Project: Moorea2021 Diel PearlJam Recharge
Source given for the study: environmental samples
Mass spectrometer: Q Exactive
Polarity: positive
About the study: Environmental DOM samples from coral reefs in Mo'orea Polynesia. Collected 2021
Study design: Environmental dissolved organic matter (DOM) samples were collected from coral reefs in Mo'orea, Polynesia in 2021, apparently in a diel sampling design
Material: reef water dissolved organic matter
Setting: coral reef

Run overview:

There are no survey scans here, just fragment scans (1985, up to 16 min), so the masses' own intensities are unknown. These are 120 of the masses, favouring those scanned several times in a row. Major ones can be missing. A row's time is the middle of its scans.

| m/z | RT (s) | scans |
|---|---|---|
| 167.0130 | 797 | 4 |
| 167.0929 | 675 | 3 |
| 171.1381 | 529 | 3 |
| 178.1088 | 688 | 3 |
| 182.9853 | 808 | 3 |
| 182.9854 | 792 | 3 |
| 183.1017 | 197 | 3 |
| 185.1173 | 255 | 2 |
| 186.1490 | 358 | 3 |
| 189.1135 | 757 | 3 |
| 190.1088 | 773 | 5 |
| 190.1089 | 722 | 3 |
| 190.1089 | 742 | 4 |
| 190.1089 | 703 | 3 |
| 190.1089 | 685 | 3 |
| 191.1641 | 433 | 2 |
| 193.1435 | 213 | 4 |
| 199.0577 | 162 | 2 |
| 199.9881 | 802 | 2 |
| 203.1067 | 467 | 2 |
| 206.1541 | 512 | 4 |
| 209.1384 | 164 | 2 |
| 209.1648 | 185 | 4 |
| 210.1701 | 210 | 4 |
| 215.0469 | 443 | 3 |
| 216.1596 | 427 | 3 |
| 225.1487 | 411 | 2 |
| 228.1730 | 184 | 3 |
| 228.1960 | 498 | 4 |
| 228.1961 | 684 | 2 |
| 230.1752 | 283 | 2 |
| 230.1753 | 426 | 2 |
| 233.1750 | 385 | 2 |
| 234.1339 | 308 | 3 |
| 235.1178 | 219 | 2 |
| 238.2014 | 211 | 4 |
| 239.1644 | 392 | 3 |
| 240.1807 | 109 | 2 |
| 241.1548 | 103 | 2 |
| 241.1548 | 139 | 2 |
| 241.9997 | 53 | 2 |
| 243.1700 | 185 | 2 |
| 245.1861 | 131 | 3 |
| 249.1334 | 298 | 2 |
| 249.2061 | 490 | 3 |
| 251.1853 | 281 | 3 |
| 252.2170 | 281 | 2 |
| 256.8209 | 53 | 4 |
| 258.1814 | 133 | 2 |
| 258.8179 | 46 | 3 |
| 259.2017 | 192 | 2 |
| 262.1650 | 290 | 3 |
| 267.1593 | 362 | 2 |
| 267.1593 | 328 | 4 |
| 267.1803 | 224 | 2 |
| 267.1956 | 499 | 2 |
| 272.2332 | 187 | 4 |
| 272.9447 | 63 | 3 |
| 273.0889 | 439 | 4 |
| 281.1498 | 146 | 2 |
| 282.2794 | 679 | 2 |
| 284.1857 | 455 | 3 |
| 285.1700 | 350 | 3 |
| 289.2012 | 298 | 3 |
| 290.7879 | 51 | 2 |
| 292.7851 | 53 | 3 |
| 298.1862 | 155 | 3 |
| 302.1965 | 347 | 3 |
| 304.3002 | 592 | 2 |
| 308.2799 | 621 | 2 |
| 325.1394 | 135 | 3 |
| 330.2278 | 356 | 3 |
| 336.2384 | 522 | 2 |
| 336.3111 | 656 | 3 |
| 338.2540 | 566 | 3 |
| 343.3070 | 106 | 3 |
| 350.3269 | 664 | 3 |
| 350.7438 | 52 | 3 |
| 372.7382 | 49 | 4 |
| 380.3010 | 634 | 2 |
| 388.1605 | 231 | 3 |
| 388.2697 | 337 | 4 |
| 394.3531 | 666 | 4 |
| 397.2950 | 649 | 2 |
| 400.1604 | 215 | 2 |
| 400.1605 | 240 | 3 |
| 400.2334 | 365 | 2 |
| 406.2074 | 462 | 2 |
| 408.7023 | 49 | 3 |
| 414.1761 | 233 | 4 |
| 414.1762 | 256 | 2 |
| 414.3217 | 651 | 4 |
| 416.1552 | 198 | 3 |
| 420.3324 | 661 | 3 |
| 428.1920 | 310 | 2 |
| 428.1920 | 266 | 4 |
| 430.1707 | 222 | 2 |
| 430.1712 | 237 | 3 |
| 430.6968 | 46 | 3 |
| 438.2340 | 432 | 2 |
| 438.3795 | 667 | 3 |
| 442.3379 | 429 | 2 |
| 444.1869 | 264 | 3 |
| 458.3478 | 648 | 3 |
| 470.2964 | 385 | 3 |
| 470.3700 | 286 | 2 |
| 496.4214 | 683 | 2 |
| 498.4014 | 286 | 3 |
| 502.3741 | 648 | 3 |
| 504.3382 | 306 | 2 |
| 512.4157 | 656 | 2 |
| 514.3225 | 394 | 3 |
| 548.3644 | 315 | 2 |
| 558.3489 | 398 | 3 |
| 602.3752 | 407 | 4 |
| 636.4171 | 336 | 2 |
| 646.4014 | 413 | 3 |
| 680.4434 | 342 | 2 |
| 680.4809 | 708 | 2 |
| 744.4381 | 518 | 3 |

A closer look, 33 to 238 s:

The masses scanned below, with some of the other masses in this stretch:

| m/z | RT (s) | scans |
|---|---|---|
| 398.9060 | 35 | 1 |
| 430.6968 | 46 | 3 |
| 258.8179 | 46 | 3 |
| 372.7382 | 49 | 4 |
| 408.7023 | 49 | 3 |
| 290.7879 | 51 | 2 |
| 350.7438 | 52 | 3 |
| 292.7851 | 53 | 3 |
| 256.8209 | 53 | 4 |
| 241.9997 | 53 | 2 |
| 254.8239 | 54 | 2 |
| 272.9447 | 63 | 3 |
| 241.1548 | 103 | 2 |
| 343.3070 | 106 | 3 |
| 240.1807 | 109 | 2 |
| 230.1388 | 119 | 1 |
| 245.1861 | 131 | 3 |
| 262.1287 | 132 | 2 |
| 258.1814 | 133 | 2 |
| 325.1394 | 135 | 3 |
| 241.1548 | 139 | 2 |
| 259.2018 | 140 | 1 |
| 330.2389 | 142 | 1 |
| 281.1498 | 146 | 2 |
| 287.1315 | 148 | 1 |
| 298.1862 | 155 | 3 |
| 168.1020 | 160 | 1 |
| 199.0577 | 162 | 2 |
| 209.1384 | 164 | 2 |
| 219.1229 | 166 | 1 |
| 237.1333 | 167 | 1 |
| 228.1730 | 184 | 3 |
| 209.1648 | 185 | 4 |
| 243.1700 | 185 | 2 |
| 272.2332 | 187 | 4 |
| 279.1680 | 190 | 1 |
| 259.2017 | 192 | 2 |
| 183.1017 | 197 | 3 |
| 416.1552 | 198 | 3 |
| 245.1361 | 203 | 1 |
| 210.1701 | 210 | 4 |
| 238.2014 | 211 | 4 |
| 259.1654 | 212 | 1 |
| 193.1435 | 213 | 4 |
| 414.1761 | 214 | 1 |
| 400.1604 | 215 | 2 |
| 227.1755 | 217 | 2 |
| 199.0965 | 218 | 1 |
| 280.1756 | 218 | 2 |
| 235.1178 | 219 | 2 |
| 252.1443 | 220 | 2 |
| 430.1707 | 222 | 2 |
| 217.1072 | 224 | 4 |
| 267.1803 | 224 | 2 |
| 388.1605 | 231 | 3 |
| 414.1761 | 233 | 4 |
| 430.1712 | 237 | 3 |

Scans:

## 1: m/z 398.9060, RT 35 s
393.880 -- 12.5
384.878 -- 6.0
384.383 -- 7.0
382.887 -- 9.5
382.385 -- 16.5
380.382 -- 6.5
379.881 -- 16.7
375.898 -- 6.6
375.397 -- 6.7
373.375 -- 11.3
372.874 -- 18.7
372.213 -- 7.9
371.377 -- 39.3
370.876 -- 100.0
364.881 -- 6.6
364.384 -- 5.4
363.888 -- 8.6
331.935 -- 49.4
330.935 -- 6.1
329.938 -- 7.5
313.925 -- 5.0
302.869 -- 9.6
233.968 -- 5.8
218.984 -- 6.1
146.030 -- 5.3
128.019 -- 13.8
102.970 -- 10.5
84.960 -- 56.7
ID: Reads as inorganic or metal-containing ion. Estimated probability 0.65.

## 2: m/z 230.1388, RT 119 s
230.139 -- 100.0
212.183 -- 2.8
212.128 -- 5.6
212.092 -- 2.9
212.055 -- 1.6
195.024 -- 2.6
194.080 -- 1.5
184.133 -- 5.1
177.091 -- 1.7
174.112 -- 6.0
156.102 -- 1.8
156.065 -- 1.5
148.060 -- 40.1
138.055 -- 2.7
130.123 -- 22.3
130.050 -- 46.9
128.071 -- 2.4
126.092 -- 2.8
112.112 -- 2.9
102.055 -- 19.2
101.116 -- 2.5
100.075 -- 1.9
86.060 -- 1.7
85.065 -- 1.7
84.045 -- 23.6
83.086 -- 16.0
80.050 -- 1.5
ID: Likely 2-(cyclohexylamino)pentanedioic acid, O=C(O)CCC(NC1CCCCC1)C(=O)O (C11H19NO4, [M+H]+). Estimated probability 0.72. Likely class: Carboxylic acids and derivatives.
Possible structures for C11H19NO4 [M+H]+ (probability):
- 2-(cyclohexylamino)pentanedioic acid, O=C(O)CCC(NC1CCCCC1)C(=O)O, p=72%
- other, p=28%
Peaks:
- 83.086: C6H11+ (*C1CCCCC1)
- 84.045: C4H6NO+
- 102.055: C4H8NO2+
- 112.112: C7H14N+
- 126.092: C7H12NO+
- 128.071: C6H10NO2+
- 130.050: C5H8NO3+
- 130.123: C7H16NO+
- 148.060: C5H10NO4+ (*NC(CCC(=O)O)C(=O)O)
- 174.112: C8H16NO3+ loss of C3H4O
- 184.133: C10H18NO2+ loss of CH2O2
- 212.128: C11H18NO3+ loss of H2O
- 230.139: C11H20NO4+ precursor

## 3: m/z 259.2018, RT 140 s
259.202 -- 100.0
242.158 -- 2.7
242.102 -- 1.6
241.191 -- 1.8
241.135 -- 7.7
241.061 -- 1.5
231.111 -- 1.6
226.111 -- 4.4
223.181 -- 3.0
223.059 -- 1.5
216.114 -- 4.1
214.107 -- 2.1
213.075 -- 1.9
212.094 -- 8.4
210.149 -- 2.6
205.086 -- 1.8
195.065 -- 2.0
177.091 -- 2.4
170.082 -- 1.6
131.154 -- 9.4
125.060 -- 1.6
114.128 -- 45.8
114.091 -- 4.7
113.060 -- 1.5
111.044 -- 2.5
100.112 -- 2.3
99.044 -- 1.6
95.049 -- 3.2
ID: Ion C13H27N2O3+, likely [M+H]+ of C13H26N2O3; structure open. Estimated probability 0.91. Likely class: Fatty Acyls. This scan alone may not settle the call.
Peaks:
- 95.049: C6H7O+
- 100.112: C6H14N+
- 111.044: C6H7O2+
- 114.091: C6H12NO+
- 114.128: C7H16N+
- 131.154: C7H19N2+
- 210.149: C12H20NO2+
- 223.181: C13H23N2O+ loss of 2 H2O
- 259.202: C13H27N2O3+ precursor

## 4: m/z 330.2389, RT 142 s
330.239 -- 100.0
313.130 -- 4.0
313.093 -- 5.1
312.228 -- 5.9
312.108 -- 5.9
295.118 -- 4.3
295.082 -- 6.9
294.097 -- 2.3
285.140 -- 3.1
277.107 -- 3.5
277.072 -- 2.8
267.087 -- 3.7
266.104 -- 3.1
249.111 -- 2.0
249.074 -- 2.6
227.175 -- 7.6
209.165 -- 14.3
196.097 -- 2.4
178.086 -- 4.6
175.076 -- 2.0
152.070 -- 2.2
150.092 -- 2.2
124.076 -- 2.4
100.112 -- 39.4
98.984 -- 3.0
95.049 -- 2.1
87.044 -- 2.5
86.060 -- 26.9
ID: Neutral losses: H2O to 312.228. Tentative formulas, best first: C16H32N3O4+ 0.75. Top candidate: [M+H]+ of C16H31N3O4. Under C16H32N3O4+: fragments: 312.228 C16H30N3O3+, 227.175 C12H23N2O2+, 209.165 C12H21N2O+, 178.086 C10H12NO2+, 175.076 C11H11O2+, 152.070 C8H10NO2+, 150.092 C9H12NO+, 124.076 C7H10NO+, 100.112 C6H14N+, 95.049 C6H7O+, 87.044 C4H7O2+, 86.060 C4H8NO+. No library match.

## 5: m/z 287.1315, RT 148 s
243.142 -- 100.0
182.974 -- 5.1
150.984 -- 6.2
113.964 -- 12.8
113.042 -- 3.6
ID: Neutral losses: CO2 to 243.142. Tentative formulas, best first: C14H23O4S+ 0.70. Top candidate: [M+H]+ of C14H22O4S. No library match.

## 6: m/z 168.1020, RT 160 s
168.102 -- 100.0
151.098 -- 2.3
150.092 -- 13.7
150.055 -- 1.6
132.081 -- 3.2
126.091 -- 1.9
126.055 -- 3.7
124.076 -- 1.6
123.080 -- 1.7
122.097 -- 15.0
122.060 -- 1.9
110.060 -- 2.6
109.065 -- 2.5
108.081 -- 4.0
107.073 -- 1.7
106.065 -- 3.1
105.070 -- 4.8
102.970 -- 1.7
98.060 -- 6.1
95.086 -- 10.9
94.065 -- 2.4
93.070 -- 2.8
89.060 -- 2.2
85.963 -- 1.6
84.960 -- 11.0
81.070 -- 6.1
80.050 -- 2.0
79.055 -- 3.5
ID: Ion C9H14NO2+, likely [M+H]+ of C9H13NO2; structure open. Estimated probability 0.83.
Peaks:
- 79.055: C6H7+ loss of C3H7NO2
- 80.050: C5H6N+ loss of C4H8O2
- 81.070: C6H9+ loss of C3H5NO2
- 93.070: C7H9+ loss of C2H5NO2
- 94.065: C6H8N+ loss of C3H6O2
- 95.086: C7H11+ loss of C2H3NO2
- 98.060: C5H8NO+ loss of C4H6O
- 105.070: C8H9+ loss of CH5NO2
- 106.065: C7H8N+ loss of C2H6O2
- 107.073: C7H9N+•
- 108.081: C7H10N+ loss of C2H4O2
- 109.065: C7H9O+ loss of C2H5NO
- 110.060: C6H8NO+ loss of C3H6O
- 122.060: C7H8NO+ loss of C2H6O
- 122.097: C8H12N+ loss of CH2O2
- 123.080: C8H11O+ loss of CH3NO
- 124.076: C7H10NO+ loss of C2H4O
- 126.055: C6H8NO2+ loss of C3H6
- 126.091: C7H12NO+ loss of C2H2O
- 132.081: C9H10N+ loss of 2 H2O
- 150.092: C9H12NO+ loss of H2O
- 168.102: C9H14NO2+ precursor

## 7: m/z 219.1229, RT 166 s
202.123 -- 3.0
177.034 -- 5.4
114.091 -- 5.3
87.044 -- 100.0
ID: Best ion formula, uncertain: C10H19O5+. Estimated probability 0.62.
Peaks:
- 87.044: C4H7O2+

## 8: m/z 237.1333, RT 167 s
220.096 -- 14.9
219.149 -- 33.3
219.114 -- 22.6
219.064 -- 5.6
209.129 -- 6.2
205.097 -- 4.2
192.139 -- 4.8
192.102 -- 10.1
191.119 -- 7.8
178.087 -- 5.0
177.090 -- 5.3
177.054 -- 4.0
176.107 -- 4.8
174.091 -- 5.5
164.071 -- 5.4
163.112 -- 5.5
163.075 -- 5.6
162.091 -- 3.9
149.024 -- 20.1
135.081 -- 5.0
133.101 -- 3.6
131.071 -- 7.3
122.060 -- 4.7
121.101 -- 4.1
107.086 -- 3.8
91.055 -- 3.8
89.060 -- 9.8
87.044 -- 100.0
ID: Small ions: 131.071 C6H11O3+, 89.060 C4H9O2+, 87.044 C4H7O2+. Formula: undetermined. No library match.

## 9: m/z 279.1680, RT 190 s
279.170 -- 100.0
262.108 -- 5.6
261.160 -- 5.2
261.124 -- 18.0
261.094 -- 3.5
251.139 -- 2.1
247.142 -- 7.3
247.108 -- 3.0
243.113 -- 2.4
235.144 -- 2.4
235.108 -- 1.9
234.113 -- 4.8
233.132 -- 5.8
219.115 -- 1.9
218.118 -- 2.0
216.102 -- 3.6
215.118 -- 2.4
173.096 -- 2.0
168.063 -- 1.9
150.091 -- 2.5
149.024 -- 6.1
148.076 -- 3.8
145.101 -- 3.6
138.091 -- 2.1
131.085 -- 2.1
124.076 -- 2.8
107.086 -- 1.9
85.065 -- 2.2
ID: Neutral losses: CH4O to 247.142. Small ions: 138.091 C8H12NO+, 124.076 C7H10NO+, 107.086 C8H11+, 85.065 C5H9O+. Formula: undetermined. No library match.

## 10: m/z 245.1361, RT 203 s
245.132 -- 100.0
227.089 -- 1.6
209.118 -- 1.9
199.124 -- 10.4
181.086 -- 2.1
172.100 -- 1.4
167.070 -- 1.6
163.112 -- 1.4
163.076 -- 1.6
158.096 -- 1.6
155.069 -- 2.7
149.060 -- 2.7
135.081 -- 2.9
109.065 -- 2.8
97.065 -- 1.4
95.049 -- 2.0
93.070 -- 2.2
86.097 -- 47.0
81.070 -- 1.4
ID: Small ions: 86.097 C5H12N+. Often a marker: 86.097 (leucine or isoleucine immonium); isomers are possible. Formula: undetermined. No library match.

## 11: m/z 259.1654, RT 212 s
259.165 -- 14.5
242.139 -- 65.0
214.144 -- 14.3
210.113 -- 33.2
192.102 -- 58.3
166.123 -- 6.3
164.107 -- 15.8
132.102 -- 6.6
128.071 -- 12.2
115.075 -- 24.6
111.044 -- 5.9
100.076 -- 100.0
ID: Ion C12H23N2O4+, likely [M+H]+ of C12H22N2O4; structure open. Estimated probability 0.81.
Peaks:
- 100.076: C5H10NO+
- 111.044: C6H7O2+
- 115.075: C6H11O2+
- 128.071: C6H10NO2+
- 132.102: C6H14NO2+
- 164.107: C10H14NO+
- 166.123: C10H16NO+ loss of C2H7NO3
- 192.102: C11H14NO2+
- 210.113: C11H16NO3+
- 214.144: C11H20NO3+ loss of CH3NO
- 242.139: C12H20NO4+ loss of NH3
- 259.165: C12H23N2O4+ precursor

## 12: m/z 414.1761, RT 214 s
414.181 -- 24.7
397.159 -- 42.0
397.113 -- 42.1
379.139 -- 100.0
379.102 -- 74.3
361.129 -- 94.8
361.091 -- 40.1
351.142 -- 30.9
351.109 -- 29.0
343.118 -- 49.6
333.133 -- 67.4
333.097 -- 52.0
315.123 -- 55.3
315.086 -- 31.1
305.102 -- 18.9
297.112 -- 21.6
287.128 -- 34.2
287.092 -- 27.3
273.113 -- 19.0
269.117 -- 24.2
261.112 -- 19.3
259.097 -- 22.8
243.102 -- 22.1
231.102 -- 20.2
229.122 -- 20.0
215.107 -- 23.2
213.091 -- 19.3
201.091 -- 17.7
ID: Ion C19H28NO9+, likely [M+NH4]+ of C19H24O9; structure open. Estimated probability 0.98.
Peaks:
- 201.091: C13H13O2+
- 213.091: C14H13O2+
- 215.107: C14H15O2+
- 229.122: C15H17O2+
- 231.102: C14H15O3+
- 261.112: C15H17O4+
- 269.117: C17H17O3+
- 273.113: C16H17O4+
- 287.092: C16H15O5+
- 287.128: C17H19O4+
- 297.112: C18H17O4+
- 305.102: C16H17O6+
- 315.086: C17H15O6+
- 315.123: C18H19O5+
- 333.097: C17H17O7+
- 333.133: C18H21O6+
- 343.118: C19H19O6+
- 361.129: C19H21O7+ loss of 2 H2O + NH3
- 379.139: C19H23O8+ loss of H2O + NH3
- 414.181: C19H28NO9+ precursor

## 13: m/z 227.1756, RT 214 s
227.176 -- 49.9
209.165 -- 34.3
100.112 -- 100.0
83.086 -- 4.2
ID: Ion formula C12H23N2O2+; adduct and structure open. Estimated probability 1.00.
Peaks:
- 83.086: C6H11+
- 100.112: C6H14N+
- 209.165: C12H21N2O+ loss of H2O
- 227.176: C12H23N2O2+ precursor

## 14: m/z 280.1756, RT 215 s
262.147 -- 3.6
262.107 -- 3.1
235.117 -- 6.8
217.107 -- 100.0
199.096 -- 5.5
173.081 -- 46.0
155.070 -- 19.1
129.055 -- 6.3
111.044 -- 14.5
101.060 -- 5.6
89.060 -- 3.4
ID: Ion C12H26NO6+, likely [M+NH4]+ of C12H22O6; structure open. Estimated probability 0.99. Likely class: Fatty Acyls.
Peaks:
- 101.060: C5H9O2+
- 111.044: C6H7O2+
- 129.055: C6H9O3+
- 199.096: C10H15O4+
- 217.107: C10H17O5+
- 235.117: C10H19O6+ loss of C2H7N

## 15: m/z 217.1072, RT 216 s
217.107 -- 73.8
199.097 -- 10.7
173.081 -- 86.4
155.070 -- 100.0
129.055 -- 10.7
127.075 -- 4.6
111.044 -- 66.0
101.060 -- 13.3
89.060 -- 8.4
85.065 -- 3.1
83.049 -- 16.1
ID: Ion formula C10H17O5+; adduct and structure open. Estimated probability 0.99.
Peaks:
- 83.049: C5H7O+
- 89.060: C4H9O2+
- 101.060: C5H9O2+
- 111.044: C6H7O2+
- 127.075: C7H11O2+ loss of C3H6O3
- 129.055: C6H9O3+ loss of C4H8O2
- 155.070: C8H11O3+ loss of C2H6O2
- 173.081: C8H13O4+ loss of C2H4O
- 199.097: C10H15O4+ loss of H2O
- 217.107: C10H17O5+ precursor

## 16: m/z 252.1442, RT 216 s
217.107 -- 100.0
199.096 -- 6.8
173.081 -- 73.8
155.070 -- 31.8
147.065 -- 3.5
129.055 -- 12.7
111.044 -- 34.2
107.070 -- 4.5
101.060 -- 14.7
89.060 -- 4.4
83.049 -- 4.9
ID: Ion formula C10H22NO6+; adduct and structure open. Estimated probability 1.00.
Peaks:
- 83.049: C5H7O+
- 89.060: C4H9O2+
- 101.060: C5H9O2+
- 107.070: C4H11O3+
- 111.044: C6H7O2+
- 129.055: C6H9O3+
- 155.070: C8H11O3+
- 173.081: C8H13O4+
- 199.096: C10H15O4+ loss of 2 H2O + NH3
- 217.107: C10H17O5+ loss of H2O + NH3

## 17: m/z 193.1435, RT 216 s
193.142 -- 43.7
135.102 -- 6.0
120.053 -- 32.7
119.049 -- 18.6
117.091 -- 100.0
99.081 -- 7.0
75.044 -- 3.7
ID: Ion C9H21O4+, likely [M+H]+ of C9H20O4; structure open. Estimated probability 0.97. Likely class: Organooxygen compounds.
Possible structures for C9H20O4 [M+H]+ (probability):
- 3-[3-(3-hydroxypropoxy)propoxy]propan-1-ol, OCCCOCCCOCCCO, p=6%
- 1-[2-(2-hydroxypropoxy)propoxy]propan-2-ol, CC(O)COCC(C)OCC(C)O, p=6%
- 2-[2-(2-hydroxypropoxy)propoxy]propan-1-ol, CC(O)COC(C)COC(C)CO, p=4%
- 2-[1-(2-hydroxypropoxy)propan-2-yloxy]propan-1-ol, CC(O)COCC(C)OC(C)CO, p=4%
- other, p=80%
Peaks:
- 99.081: C6H11O+
- 117.091: C6H13O2+ loss of C3H8O2
- 135.102: C6H15O3+ loss of C3H6O
- 193.142: C9H21O4+ precursor

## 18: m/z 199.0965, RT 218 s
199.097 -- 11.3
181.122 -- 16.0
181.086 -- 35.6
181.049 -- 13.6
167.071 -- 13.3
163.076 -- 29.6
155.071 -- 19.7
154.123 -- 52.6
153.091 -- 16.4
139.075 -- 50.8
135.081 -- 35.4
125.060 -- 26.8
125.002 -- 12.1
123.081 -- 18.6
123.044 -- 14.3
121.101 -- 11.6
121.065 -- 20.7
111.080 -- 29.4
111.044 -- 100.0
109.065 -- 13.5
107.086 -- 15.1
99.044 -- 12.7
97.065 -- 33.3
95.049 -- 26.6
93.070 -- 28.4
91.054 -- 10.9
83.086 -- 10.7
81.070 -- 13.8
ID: Ion formula C10H15O4+; adduct and structure open. Estimated probability 1.00.
Peaks:
- 81.070: C6H9+
- 83.086: C6H11+
- 91.054: C7H7+
- 93.070: C7H9+
- 95.049: C6H7O+
- 97.065: C6H9O+
- 99.044: C5H7O2+
- 107.086: C8H11+ loss of C2H4O4
- 109.065: C7H9O+ loss of C3H6O3
- 111.044: C6H7O2+ loss of C4H8O2
- 111.080: C7H11O+ loss of C3H4O3
- 121.065: C8H9O+ loss of C2H6O3
- 121.101: C9H13+ loss of CH2O4
- 123.044: C7H7O2+ loss of C3H8O2
- 123.081: C8H11O+ loss of C2H4O3
- 125.060: C7H9O2+ loss of C3H6O2
- 135.081: C9H11O+ loss of CH2O2 + H2O
- 139.075: C8H11O2+ loss of C2H4O2
- 153.091: C9H13O2+ loss of CH2O2
- 155.071: C8H11O3+ loss of C2H4O
- 163.076: C10H11O2+ loss of 2 H2O
- 167.071: C9H11O3+ loss of CH4O
- 181.086: C10H13O3+ loss of H2O
- 199.097: C10H15O4+ precursor

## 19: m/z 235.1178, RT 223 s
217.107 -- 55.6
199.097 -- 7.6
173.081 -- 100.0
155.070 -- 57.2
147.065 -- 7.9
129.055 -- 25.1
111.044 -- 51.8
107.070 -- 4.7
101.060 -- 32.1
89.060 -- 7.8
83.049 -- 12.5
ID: [M+H]+ of C10H18O6; best candidate, uncertain: 6-[2-(2-hydroxyethoxy)ethoxy]-6-oxohexanoic acid, O=C(O)CCCCC(=O)OCCOCCO. Estimated probability 0.53. Likely class: Hydroxy acids and derivatives.
Possible structures for C10H18O6 [M+H]+ (probability):
- 6-[2-(2-hydroxyethoxy)ethoxy]-6-oxohexanoic acid, O=C(O)CCCCC(=O)OCCOCCO, p=53%
- bis(2-hydroxyethyl) hexanedioate, O=C(CCCCC(=O)OCCO)OCCO, p=18%
- other, p=29%
Peaks:
- 83.049: C5H7O+
- 89.060: C4H9O2+
- 101.060: C5H9O2+
- 107.070: C4H11O3+
- 111.044: C6H7O2+
- 129.055: C6H9O3+
- 147.065: C6H11O4+ loss of C4H8O2
- 155.070: C8H11O3+
- 173.081: C8H13O4+ loss of C2H6O2
- 199.097: C10H15O4+ loss of 2 H2O
- 217.107: C10H17O5+ loss of H2O

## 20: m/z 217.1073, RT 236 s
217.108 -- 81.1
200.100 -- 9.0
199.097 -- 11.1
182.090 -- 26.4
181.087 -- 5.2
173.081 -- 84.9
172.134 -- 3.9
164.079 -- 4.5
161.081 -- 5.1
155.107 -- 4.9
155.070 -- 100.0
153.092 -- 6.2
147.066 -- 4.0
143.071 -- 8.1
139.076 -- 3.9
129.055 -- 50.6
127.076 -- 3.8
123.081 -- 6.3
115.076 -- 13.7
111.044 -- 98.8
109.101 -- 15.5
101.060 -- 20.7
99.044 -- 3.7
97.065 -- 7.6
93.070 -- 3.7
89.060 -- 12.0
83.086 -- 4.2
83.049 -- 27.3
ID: Ion formula C10H17O5+; adduct and structure open. Estimated probability 0.99.
Peaks:
- 83.049: C5H7O+
- 83.086: C6H11+
- 89.060: C4H9O2+
- 97.065: C6H9O+
- 101.060: C5H9O2+
- 109.101: C8H13+
- 111.044: C6H7O2+
- 115.076: C6H11O2+
- 123.081: C8H11O+ loss of C2H6O4
- 129.055: C6H9O3+ loss of C4H8O2
- 143.071: C7H11O3+ loss of C3H6O2
- 147.066: C6H11O4+ loss of C4H6O
- 153.092: C9H13O2+ loss of CH2O2 + H2O
- 155.070: C8H11O3+ loss of C2H6O2
- 155.107: C9H15O2+ loss of CH2O3
- 161.081: C7H13O4+ loss of C3H4O
- 173.081: C8H13O4+ loss of C2H4O
- 181.087: C10H13O3+ loss of 2 H2O
- 199.097: C10H15O4+ loss of H2O
- 217.108: C10H17O5+ precursor

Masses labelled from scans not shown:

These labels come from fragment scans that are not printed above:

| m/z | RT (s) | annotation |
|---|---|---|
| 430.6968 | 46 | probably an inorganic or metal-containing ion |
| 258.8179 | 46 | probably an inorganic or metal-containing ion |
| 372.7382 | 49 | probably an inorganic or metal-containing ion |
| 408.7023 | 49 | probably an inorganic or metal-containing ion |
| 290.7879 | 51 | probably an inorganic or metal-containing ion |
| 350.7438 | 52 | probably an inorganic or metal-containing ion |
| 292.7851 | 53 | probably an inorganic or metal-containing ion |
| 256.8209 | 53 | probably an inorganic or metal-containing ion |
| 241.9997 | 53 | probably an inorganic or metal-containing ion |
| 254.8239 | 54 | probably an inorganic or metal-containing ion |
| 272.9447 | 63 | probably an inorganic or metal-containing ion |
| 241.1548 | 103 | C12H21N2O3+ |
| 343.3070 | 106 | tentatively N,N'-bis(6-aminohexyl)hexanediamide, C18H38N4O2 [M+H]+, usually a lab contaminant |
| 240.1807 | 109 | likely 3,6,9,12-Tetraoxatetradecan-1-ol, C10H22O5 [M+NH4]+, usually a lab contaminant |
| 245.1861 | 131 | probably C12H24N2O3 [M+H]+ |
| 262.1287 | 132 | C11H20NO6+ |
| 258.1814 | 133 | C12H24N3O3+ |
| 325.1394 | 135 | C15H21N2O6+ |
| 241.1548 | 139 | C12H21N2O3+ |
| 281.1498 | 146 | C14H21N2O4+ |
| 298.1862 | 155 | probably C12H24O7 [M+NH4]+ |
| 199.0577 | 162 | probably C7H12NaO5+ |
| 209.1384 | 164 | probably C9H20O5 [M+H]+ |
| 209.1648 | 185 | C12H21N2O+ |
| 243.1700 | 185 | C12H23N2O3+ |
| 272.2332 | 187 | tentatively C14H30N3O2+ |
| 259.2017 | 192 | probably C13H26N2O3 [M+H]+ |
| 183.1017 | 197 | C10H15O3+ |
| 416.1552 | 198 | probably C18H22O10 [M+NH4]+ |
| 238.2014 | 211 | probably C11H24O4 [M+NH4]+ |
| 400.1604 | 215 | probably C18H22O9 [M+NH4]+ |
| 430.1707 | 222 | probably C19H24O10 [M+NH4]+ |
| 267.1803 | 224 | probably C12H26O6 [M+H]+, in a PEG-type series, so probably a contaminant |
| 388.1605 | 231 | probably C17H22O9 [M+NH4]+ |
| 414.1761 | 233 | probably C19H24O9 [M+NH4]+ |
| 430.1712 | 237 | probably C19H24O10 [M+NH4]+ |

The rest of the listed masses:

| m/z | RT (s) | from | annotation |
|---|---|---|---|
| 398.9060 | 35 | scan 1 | probably an inorganic or metal-containing ion |
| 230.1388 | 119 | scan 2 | likely 2-(cyclohexylamino)pentanedioic acid, C11H19NO4 [M+H]+ |
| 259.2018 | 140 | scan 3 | probably C13H26N2O3 [M+H]+ |
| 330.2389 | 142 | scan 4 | unlabelled |
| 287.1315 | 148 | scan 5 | unlabelled |
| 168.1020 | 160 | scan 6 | probably C9H13NO2 [M+H]+ |
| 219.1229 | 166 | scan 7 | tentatively C10H19O5+ |
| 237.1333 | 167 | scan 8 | unlabelled |
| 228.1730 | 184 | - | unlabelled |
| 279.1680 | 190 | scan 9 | unlabelled |
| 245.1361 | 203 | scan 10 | unlabelled |
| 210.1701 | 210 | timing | probably [M+NH4]+ of the molecule that gives 193.1435 (C9H20O4) |
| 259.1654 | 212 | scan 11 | probably C12H22N2O4 [M+H]+ |
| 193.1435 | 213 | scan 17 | probably C9H20O4 [M+H]+ |
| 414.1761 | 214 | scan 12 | probably C19H24O9 [M+NH4]+ |
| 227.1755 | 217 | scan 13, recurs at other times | C12H23N2O2+ (perhaps background, or a peak's tail) |
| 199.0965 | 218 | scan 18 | C10H15O4+ |
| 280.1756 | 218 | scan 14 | probably C12H22O6 [M+NH4]+ |
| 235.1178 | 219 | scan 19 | tentatively 6-[2-(2-hydroxyethoxy)ethoxy]-6-oxohexanoic acid, C10H18O6 [M+H]+, usually a lab contaminant |
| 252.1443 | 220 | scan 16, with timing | probably [M+NH4]+ of the molecule that gives 235.1178 (C10H18O6), usually a lab contaminant |
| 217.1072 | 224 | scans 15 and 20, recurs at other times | C10H17O5+ (perhaps background, or a peak's tail) |

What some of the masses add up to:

- At 213 s, 2 masses probably come from one molecule, C9H20O4: 193.1435 [M+H]+ and 210.1701 [M+NH4]+.
- At 219 s, 2 masses probably come from one molecule, tentatively 6-[2-(2-hydroxyethoxy)ethoxy]-6-oxohexanoic acid (C10H18O6), usually a lab contaminant: 235.1178 [M+H]+ and 252.1443 [M+NH4]+.